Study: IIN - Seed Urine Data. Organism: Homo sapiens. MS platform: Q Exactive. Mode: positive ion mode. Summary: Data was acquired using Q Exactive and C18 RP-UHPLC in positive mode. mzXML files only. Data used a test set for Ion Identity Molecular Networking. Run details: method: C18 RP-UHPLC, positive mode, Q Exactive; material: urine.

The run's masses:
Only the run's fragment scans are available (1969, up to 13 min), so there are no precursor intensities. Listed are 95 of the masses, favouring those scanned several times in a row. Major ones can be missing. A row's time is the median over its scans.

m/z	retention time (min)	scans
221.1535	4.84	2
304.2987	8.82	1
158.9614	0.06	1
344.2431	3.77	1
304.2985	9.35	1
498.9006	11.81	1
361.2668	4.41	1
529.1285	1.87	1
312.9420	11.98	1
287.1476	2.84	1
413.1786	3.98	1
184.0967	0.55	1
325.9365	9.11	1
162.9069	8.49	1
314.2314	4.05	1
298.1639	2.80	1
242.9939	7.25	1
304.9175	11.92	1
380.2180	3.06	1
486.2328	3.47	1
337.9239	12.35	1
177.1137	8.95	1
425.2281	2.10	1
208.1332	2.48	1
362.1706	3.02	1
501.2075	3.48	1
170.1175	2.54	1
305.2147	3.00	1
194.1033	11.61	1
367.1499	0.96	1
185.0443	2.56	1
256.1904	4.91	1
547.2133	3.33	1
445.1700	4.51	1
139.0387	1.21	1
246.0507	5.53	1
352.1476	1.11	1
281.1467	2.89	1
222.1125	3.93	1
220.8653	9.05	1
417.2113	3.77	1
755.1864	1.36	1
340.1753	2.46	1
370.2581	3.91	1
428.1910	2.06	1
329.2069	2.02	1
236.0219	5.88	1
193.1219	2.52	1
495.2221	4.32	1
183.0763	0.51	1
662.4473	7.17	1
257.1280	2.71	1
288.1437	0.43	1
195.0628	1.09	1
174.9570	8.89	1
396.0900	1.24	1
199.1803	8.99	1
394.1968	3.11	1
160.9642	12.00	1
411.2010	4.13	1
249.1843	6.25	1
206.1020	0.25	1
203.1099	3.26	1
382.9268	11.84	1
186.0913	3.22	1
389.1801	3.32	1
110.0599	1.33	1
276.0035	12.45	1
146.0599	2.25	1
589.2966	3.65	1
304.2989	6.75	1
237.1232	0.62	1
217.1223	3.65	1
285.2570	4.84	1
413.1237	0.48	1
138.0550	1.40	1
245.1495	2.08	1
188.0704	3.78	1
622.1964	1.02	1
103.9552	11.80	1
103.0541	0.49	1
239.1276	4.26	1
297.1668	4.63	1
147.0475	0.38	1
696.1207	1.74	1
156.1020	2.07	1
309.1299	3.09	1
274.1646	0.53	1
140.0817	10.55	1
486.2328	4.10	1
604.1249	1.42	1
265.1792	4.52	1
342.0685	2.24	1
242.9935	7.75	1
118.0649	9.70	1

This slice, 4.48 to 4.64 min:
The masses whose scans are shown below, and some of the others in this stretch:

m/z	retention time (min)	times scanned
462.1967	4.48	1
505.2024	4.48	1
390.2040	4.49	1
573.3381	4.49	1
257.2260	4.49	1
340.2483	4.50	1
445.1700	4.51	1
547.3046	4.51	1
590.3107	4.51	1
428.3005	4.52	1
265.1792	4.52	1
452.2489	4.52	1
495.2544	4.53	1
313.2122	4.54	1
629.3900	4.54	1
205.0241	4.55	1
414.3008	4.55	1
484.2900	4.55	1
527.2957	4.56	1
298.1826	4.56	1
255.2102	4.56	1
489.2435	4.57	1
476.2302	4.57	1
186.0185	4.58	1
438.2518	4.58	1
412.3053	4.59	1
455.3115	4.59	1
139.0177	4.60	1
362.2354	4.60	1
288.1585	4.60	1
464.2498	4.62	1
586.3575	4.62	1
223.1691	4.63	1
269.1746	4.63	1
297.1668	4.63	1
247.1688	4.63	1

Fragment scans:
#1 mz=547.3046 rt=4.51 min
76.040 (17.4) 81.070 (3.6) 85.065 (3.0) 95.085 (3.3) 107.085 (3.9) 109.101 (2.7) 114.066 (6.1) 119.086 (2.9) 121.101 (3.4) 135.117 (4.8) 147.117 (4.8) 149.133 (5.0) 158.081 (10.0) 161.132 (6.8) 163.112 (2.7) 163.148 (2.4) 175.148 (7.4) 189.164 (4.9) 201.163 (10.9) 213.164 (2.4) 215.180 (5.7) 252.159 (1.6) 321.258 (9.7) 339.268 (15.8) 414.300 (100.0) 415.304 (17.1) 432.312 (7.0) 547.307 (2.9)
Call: The ion is C26H47N2O8S+.

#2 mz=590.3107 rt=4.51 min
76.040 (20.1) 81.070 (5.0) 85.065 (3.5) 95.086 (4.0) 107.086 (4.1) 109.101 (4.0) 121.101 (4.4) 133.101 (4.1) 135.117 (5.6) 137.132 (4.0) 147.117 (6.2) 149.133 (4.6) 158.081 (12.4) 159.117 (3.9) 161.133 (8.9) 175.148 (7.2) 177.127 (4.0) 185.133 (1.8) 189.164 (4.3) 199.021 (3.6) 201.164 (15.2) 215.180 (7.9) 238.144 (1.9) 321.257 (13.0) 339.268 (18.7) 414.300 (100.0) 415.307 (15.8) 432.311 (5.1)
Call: Ranked ion formulas (unconfirmed): C35H44NO7+, score 0.53. Under C35H44NO7+: peaks explained: 339.268 C24H35O+, 321.257 C24H33+, 215.180 C16H23+, 201.164 C15H21+, 189.164 C14H21+, 177.127 C12H17O+, 175.148 C13H19+, 161.133 C12H17+, 158.081 C7H12NO3+, 149.133 C11H17+, 147.117 C11H15+, 137.132 C10H17+, 135.117 C10H15+, 133.101 C10H13+, 121.101 C9H13+, 109.101 C8H13+, 107.086 C8H11+, 95.086 C7H11+, 81.070 C6H9+, 76.040 C2H6NO2+.

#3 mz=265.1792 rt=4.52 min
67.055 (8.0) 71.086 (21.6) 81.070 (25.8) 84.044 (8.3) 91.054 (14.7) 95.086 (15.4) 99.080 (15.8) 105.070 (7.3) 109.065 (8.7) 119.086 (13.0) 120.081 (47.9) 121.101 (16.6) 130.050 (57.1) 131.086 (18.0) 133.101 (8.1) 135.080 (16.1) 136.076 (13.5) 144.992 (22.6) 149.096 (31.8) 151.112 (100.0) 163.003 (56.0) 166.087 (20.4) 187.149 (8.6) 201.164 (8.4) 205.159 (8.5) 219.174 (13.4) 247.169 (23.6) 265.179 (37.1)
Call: Losses from the precursor: H2O to 247.169, CH2O2 to 219.174. By mass alone: 151.112 C10H15O+, 149.096 C10H13O+, 135.080 C9H11O+, 133.101 C10H13+, 131.086 C10H11+, 121.101 C9H13+, 119.086 C9H11+, 109.065 C7H9O+, 105.070 C8H9+, 99.080 C6H11O+, 95.086 C7H11+, 91.054 C7H7+, 81.070 C6H9+, 71.086 C5H11+, 67.055 C5H7+.

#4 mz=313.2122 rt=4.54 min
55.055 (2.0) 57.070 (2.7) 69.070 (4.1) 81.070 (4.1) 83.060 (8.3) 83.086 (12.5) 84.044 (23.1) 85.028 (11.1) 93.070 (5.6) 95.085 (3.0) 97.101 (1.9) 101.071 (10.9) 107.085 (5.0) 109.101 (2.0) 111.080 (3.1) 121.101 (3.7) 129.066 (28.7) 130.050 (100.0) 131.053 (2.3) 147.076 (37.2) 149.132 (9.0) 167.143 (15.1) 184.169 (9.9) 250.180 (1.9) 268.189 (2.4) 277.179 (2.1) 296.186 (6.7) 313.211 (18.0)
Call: The ion is C16H29N2O4+. Confidence 1.00.
Peaks: 69.070: C5H9+ | 81.070: C6H9+ | 83.060: C4H7N2+ | 83.086: C6H11+ | 84.044: C4H6NO+ | 85.028: C4H5O2+ | 93.070: C7H9+ | 101.071: C4H9N2O+ | 107.085: C8H11+ | 129.066: C5H9N2O2+ | 130.050: C5H8NO3+ | 147.076: C5H11N2O3+ | 149.132: C11H17+ | 167.143: C11H19O+ | 184.169: C11H22NO+ | 296.186: C16H26NO4+ loss of NH3 | 313.211: C16H29N2O4+ precursor

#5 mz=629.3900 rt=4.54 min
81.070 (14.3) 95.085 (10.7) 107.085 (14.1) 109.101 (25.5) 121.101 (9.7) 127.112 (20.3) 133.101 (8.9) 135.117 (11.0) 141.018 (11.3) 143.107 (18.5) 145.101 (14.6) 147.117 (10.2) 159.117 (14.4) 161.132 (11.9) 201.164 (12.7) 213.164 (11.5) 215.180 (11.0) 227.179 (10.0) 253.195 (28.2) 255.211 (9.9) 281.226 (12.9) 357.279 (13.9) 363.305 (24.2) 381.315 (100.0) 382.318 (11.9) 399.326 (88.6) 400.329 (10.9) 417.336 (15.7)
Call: C33H57O11+; most likely C33H56O11 as [M+H]+. No structure assigned. Confidence 0.93.
Peaks: 81.070: C6H9+ | 95.085: C7H11+ | 107.085: C8H11+ | 109.101: C8H13+ | 121.101: C9H13+ | 127.112: C8H15O+ | 133.101: C10H13+ | 135.117: C10H15+ | 141.018: C6H5O4+ | 143.107: C8H15O2+ | 145.101: C11H13+ | 147.117: C11H15+ | 159.117: C12H15+ | 161.132: C12H17+ | 201.164: C15H21+ | 213.164: C16H21+ | 215.180: C16H23+ | 227.179: C17H23+ | 253.195: C19H25+ | 255.211: C19H27+ | 281.226: C21H29+ | 357.279: C24H37O2+ | 399.326: C27H43O2+ | 417.336: C27H45O3+

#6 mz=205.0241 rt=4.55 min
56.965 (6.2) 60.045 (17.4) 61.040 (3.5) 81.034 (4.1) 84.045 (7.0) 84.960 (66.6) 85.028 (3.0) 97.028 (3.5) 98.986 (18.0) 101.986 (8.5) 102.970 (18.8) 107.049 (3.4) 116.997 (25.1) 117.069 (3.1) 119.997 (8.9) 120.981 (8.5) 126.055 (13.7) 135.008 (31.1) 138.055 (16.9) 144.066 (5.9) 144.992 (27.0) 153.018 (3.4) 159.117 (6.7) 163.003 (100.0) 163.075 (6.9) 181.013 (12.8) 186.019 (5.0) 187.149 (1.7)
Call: Likely calcium adduct ion: CaC3H9N4O4+. Confidence 0.82.

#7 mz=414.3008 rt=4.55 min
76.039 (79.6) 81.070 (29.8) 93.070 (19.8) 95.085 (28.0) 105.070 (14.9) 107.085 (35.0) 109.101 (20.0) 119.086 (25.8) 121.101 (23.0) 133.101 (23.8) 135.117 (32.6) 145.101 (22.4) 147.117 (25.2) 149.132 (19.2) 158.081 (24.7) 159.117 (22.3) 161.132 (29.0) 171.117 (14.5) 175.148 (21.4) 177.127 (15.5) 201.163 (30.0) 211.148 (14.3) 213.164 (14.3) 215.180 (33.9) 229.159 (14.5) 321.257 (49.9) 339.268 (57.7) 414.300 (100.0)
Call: The ion is C26H40NO3+. Confidence 1.00.
Peaks: 76.039: C2H6NO2+ | 81.070: C6H9+ | 93.070: C7H9+ | 95.085: C7H11+ | 105.070: C8H9+ | 107.085: C8H11+ | 109.101: C8H13+ | 119.086: C9H11+ | 121.101: C9H13+ | 133.101: C10H13+ | 135.117: C10H15+ | 145.101: C11H13+ | 147.117: C11H15+ | 149.132: C11H17+ | 158.081: C7H12NO3+ | 159.117: C12H15+ | 161.132: C12H17+ | 171.117: C13H15+ | 175.148: C13H19+ | 177.127: C12H17O+ | 201.163: C15H21+ | 211.148: C16H19+ | 213.164: C16H21+ | 215.180: C16H23+ | 229.159: C16H21O+ | 321.257: C24H33+ loss of C2H7NO3 | 339.268: C24H35O+ loss of C2H5NO2 | 414.300: C26H40NO3+ precursor

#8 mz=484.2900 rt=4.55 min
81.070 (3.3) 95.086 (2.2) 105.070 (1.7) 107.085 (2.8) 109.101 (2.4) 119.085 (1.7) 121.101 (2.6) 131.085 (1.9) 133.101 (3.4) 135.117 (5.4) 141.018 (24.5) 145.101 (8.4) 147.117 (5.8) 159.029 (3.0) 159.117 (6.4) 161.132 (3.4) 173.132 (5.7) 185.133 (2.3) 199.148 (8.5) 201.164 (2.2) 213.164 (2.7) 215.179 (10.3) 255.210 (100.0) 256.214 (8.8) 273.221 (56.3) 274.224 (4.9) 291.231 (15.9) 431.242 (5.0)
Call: [M+NH4]+ of C25H38O8; probably Androsterone glucuronide, CC12CCC3C(CCC4CC(OC5OC(C(=O)O)C(O)C(O)C5O)CCC43C)C1CCC2=O or a near isomer. Confidence 0.75.
Peaks: 135.117: C10H15+ | 141.018: C6H5O4+ | 145.101: C11H13+ | 147.117: C11H15+ | 159.117: C12H15+ | 173.132: C13H17+ | 199.148: C15H19+ | 215.179: C16H23+ | 255.210: C19H27+ | 273.221: C19H29O+ | 291.231: C19H31O2+ | 431.242: C25H35O6+ loss of 2 H2O + NH3

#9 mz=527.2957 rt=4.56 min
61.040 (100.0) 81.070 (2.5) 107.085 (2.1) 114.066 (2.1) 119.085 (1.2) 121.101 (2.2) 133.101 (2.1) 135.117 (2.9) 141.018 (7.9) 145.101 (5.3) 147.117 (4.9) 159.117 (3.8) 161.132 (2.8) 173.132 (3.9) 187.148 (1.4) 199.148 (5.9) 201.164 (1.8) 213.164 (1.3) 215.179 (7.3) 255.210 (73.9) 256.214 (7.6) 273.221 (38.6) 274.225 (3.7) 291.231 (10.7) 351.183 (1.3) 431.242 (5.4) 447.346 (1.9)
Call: Ion formula probably C26H43N2O9+. Another ion of the same compound would help confirm this. Confidence 0.58.
Peaks: 141.018: C6H5O4+ | 145.101: C11H13+ | 147.117: C11H15+ | 199.148: C15H19+ | 215.179: C16H23+ | 255.210: C19H27+ | 273.221: C19H29O+ | 291.231: C19H31O2+ | 431.242: C25H35O6+

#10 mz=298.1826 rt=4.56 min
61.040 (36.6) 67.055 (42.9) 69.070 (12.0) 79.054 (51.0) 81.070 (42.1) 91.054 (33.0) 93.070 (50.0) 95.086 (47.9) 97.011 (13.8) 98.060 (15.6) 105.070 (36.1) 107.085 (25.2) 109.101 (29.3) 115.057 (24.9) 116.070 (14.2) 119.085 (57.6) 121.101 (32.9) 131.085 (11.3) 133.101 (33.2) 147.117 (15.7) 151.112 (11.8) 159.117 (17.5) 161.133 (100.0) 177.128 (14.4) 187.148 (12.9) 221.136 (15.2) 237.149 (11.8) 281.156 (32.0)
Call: Formula only (level 4): ion C16H28NO2S+; adduct uncertain.
Peaks: 67.055: C5H7+ | 69.070: C5H9+ | 79.054: C6H7+ | 81.070: C6H9+ | 91.054: C7H7+ | 93.070: C7H9+ | 95.086: C7H11+ | 97.011: C5H5S+ | 98.060: C5H8NO+ | 105.070: C8H9+ | 107.085: C8H11+ | 109.101: C8H13+ | 115.057: C6H11S+ | 116.070: C5H10NO2+ | 119.085: C9H11+ | 121.101: C9H13+ | 131.085: C10H11+ | 133.101: C10H13+ | 147.117: C11H15+ | 151.112: C10H15O+ | 159.117: C12H15+ | 161.133: C12H17+ | 177.128: C12H17O+ | 187.148: C14H19+ | 281.156: C16H25O2S+ loss of NH3

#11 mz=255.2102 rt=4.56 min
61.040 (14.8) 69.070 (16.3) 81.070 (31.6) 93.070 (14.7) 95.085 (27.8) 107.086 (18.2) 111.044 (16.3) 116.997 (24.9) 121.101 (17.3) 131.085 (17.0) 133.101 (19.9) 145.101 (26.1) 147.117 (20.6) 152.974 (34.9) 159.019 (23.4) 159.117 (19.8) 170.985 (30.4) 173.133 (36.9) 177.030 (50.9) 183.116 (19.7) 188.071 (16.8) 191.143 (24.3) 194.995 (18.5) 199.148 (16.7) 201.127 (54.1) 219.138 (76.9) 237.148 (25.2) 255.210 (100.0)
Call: Ion formula probably C19H27+. This scan alone may not settle the call. Some main peaks are unassigned, so the spectrum may be mixed.

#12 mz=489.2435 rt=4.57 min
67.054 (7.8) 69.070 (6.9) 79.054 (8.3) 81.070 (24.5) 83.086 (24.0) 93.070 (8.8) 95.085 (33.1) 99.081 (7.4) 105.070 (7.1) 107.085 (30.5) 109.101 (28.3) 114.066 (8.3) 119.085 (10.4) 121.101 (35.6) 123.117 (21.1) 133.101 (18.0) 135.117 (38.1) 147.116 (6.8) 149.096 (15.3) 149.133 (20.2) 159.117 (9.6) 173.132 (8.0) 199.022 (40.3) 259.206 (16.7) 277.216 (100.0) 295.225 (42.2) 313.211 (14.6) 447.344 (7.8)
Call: Appears at about the same time as scan 8, and the two masses fit one molecule, C25H38O8, as [M+NH4]+ there and [M+Na]+ here. [M+Na]+ of C25H38O8; probably Androsterone glucuronide, CC12CCC3C(CCC4CC(OC5OC(C(=O)O)C(O)C(O)C5O)CCC43C)C1CCC2=O or a near isomer. This scan alone may not settle the call. Confidence 0.71.
Peaks: 67.054: C5H7+ | 69.070: C5H9+ | 79.054: C6H7+ | 81.070: C6H9+ | 83.086: C6H11+ | 93.070: C7H9+ | 95.085: C7H11+ | 99.081: C6H11O+ | 105.070: C8H9+ | 107.085: C8H11+ | 109.101: C8H13+ | 119.085: C9H11+ | 121.101: C9H13+ | 123.117: C9H15+ | 133.101: C10H13+ | 135.117: C10H15+ | 147.116: C11H15+ | 149.096: C10H13O+ | 149.133: C11H17+ | 159.117: C12H15+ | 173.132: C13H17+ | 199.022: C6H8NaO6+ | 259.206: C18H27O+ | 277.216: C18H29O2+ | 295.225: C16H32NaO3+
Chance of each structure for C25H38O8 [M+Na]+: Androsterone glucuronide, CC12CCC3C(CCC4CC(OC5OC(C(=O)O)C(O)C(O)C5O)CCC43C)C1CCC2=O 35% | 5alpha-dihydrotestosterone 17-O-(beta-glucuronate), CC12CCC(=O)CC1CCC1C2CCC2(C)C(OC3OC(C(=O)O)C(O)C(O)C3O)CCC12 4% | something else 61%

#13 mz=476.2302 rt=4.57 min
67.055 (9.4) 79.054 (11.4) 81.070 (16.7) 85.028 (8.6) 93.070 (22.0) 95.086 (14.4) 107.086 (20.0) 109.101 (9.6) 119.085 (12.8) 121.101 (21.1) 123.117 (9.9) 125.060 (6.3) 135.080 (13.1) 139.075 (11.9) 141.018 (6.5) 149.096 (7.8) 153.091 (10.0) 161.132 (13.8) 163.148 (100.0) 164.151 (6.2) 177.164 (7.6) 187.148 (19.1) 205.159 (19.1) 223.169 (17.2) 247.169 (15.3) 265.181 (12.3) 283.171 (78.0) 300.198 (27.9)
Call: Ranked ion formulas (unconfirmed): C22H38NO8S+, score 0.42. Losses from the precursor: C6H8O6 to 300.198. By mass alone: 163.148 C12H19+, 161.132 C12H17+, 149.096 C10H13O+, 135.080 C9H11O+, 125.060 C7H9O2+, 123.117 C9H15+, 121.101 C9H13+, 119.085 C9H11+, 109.101 C8H13+, 107.086 C8H11+, 95.086 C7H11+, 93.070 C7H9+, 85.028 C4H5O2+, 81.070 C6H9+, 79.054 C6H7+, 67.055 C5H7+.

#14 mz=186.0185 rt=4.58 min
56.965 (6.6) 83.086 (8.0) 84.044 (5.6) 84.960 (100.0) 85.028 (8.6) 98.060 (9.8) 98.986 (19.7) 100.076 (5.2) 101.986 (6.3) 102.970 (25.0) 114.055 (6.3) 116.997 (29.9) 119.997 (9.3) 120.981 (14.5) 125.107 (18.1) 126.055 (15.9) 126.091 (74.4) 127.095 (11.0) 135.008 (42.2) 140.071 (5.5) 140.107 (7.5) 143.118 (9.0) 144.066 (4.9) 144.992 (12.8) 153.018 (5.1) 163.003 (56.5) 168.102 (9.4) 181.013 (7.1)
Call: No confident match or formula.

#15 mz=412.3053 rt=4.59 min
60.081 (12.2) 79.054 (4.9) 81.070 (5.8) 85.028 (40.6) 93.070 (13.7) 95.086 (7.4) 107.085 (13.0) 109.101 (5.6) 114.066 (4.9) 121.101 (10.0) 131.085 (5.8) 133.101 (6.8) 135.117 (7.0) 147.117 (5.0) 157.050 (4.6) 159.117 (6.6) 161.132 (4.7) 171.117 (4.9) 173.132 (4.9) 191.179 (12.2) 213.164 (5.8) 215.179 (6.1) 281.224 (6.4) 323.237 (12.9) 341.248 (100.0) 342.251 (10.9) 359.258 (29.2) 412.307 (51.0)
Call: CAR 16:2;O, C23H41NO5, [M+H]+; acylcarnitine by its class-specific fragments.
Peaks: 60.081: C3H10N+ | 79.054: C6H7+ | 81.070: C6H9+ | 85.028: C4H5O2+ | 93.070: C7H9+ | 95.086: C7H11+ | 107.085: C8H11+ | 109.101: C8H13+ | 121.101: C9H13+ | 131.085: C10H11+ | 133.101: C10H13+ | 135.117: C10H15+ | 147.117: C11H15+ | 157.050: C7H9O4+ | 159.117: C12H15+ | 161.132: C12H17+ | 171.117: C13H15+ | 173.132: C13H17+ | 191.179: C14H23+ | 213.164: C16H21+ | 215.179: C16H23+ | 323.237: C23H31O+ | 341.248: C23H33O2+ | 359.258: C23H35O3+ loss of 2 H2O + NH3 | 412.307: C23H42NO5+ precursor

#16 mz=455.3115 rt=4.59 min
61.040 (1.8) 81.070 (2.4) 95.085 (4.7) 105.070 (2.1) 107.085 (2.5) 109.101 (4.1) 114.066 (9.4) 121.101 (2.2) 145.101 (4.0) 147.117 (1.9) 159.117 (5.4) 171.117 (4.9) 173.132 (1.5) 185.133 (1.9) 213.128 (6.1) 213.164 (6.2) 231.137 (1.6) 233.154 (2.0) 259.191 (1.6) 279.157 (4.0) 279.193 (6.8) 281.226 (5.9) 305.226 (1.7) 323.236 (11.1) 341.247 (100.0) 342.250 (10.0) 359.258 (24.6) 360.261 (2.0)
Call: Ranked ion formulas (unconfirmed): C24H43N2O6+, score 0.25. By mass alone: 159.117 C12H15+, 114.066 C4H8N3O+.

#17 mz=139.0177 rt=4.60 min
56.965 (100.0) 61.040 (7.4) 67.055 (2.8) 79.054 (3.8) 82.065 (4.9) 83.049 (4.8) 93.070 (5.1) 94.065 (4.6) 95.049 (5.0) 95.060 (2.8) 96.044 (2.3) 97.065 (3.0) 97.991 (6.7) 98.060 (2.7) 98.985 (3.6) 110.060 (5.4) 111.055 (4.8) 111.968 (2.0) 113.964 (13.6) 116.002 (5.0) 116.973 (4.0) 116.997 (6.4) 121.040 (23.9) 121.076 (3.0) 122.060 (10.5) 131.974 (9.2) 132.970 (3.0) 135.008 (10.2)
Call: Likely calcium adduct ion: CaC4H7N2O+. This scan alone may not settle the call. Confidence 0.77.

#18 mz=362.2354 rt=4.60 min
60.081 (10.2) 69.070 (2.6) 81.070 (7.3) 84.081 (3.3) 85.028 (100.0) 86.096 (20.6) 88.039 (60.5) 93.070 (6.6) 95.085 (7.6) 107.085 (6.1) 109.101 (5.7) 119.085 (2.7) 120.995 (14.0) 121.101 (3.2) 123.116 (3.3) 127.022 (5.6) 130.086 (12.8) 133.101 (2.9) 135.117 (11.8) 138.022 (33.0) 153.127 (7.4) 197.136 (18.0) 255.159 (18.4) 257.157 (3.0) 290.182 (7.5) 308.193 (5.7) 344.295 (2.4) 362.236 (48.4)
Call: Ion formula probably C18H36NO4S+. This scan alone may not settle the call. Confidence 0.79.
Peaks: 60.081: C3H10N+ | 81.070: C6H9+ | 85.028: C4H5O2+ | 86.096: C5H12N+ | 88.039: C3H6NO2+ | 93.070: C7H9+ | 95.085: C7H11+ | 107.085: C8H11+ | 109.101: C8H13+ | 120.995: C3H5O3S+ | 127.022: C6H7OS+ | 130.086: C6H12NO2+ | 135.117: C10H15+ | 138.022: C3H8NO3S+ | 153.127: C10H17O+ | 197.136: C12H21S+ | 255.159: C14H23O4+ | 362.236: C18H36NO4S+ precursor
Chance of each structure for C18H36NO4S [M]+: C[N+](C)(C)CC(CC(=O)O)OC(=O)CCCCCCCCCCS (in silico) 6% | CSCCCCCCCCCC(=O)OC(CC(=O)O)C[N+](C)(C)C (in silico) 6% | something else 88%

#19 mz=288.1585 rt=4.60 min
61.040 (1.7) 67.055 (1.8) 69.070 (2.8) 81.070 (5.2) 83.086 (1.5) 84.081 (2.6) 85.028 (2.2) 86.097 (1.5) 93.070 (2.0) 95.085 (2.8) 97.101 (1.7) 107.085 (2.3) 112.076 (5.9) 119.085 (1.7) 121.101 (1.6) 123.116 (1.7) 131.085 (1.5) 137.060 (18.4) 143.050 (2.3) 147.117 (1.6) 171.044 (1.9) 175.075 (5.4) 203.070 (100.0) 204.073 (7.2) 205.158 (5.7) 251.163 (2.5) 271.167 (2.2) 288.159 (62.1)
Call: The ion is C17H22NO3+. Confidence 1.00.
Peaks: 81.070: C6H9+ | 112.076: C6H10NO+ | 137.060: C8H9O2+ | 175.075: C11H11O2+ | 203.070: C12H11O3+ loss of C5H11N | 205.158: C14H21O+ loss of C3HNO2 | 288.159: C17H22NO3+ precursor

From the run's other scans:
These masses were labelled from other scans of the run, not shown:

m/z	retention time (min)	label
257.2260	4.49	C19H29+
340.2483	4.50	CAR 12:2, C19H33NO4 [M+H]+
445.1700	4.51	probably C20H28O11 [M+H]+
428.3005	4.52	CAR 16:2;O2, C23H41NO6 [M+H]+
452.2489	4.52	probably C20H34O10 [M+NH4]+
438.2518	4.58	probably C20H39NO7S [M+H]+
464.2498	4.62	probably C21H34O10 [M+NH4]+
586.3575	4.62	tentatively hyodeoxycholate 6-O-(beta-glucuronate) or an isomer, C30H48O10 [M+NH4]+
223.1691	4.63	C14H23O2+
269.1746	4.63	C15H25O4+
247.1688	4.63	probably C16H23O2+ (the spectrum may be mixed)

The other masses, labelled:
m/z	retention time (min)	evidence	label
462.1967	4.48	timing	probably [M+NH4]+ of the molecule that gives 445.1700 (C20H28O11)
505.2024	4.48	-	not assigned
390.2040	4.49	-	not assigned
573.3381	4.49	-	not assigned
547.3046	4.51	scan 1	probably C26H47N2O8S+
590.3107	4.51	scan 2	not assigned
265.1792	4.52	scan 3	not assigned
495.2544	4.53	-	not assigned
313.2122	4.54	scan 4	C16H29N2O4+
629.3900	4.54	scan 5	probably C33H56O11 [M+H]+
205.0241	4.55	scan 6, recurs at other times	probably a calcium adduct ion (perhaps background, or a peak's tail)
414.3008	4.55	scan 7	C26H40NO3+
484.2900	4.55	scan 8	likely Androsterone glucuronide or an isomer, C25H38O8 [M+NH4]+
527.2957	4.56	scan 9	tentatively C26H43N2O9+
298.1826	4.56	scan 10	C16H28NO2S+
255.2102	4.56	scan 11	tentatively C19H27+ (the spectrum may be mixed)
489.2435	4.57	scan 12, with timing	probably [M+Na]+ of the molecule that gives 484.2900 (likely Androsterone glucuronide or an isomer)
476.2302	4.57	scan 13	not assigned
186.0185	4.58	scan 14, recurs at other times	not assigned (perhaps background, or a peak's tail)
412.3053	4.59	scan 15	CAR 16:2;O, C23H41NO5 [M+H]+
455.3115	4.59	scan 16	not assigned
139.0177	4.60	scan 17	probably a calcium adduct ion
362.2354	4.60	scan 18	tentatively C18H36NO4S+
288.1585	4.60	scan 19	C17H22NO3+
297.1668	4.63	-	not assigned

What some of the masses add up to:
- At 4.51 min, 2 masses probably come from one molecule, C20H28O11: 445.1700 [M+H]+ and 462.1967 [M+NH4]+.
- At 4.55 min, 2 masses probably come from one molecule, likely Androsterone glucuronide or an isomer (C25H38O8): 484.2900 [M+NH4]+ and 489.2435 [M+Na]+.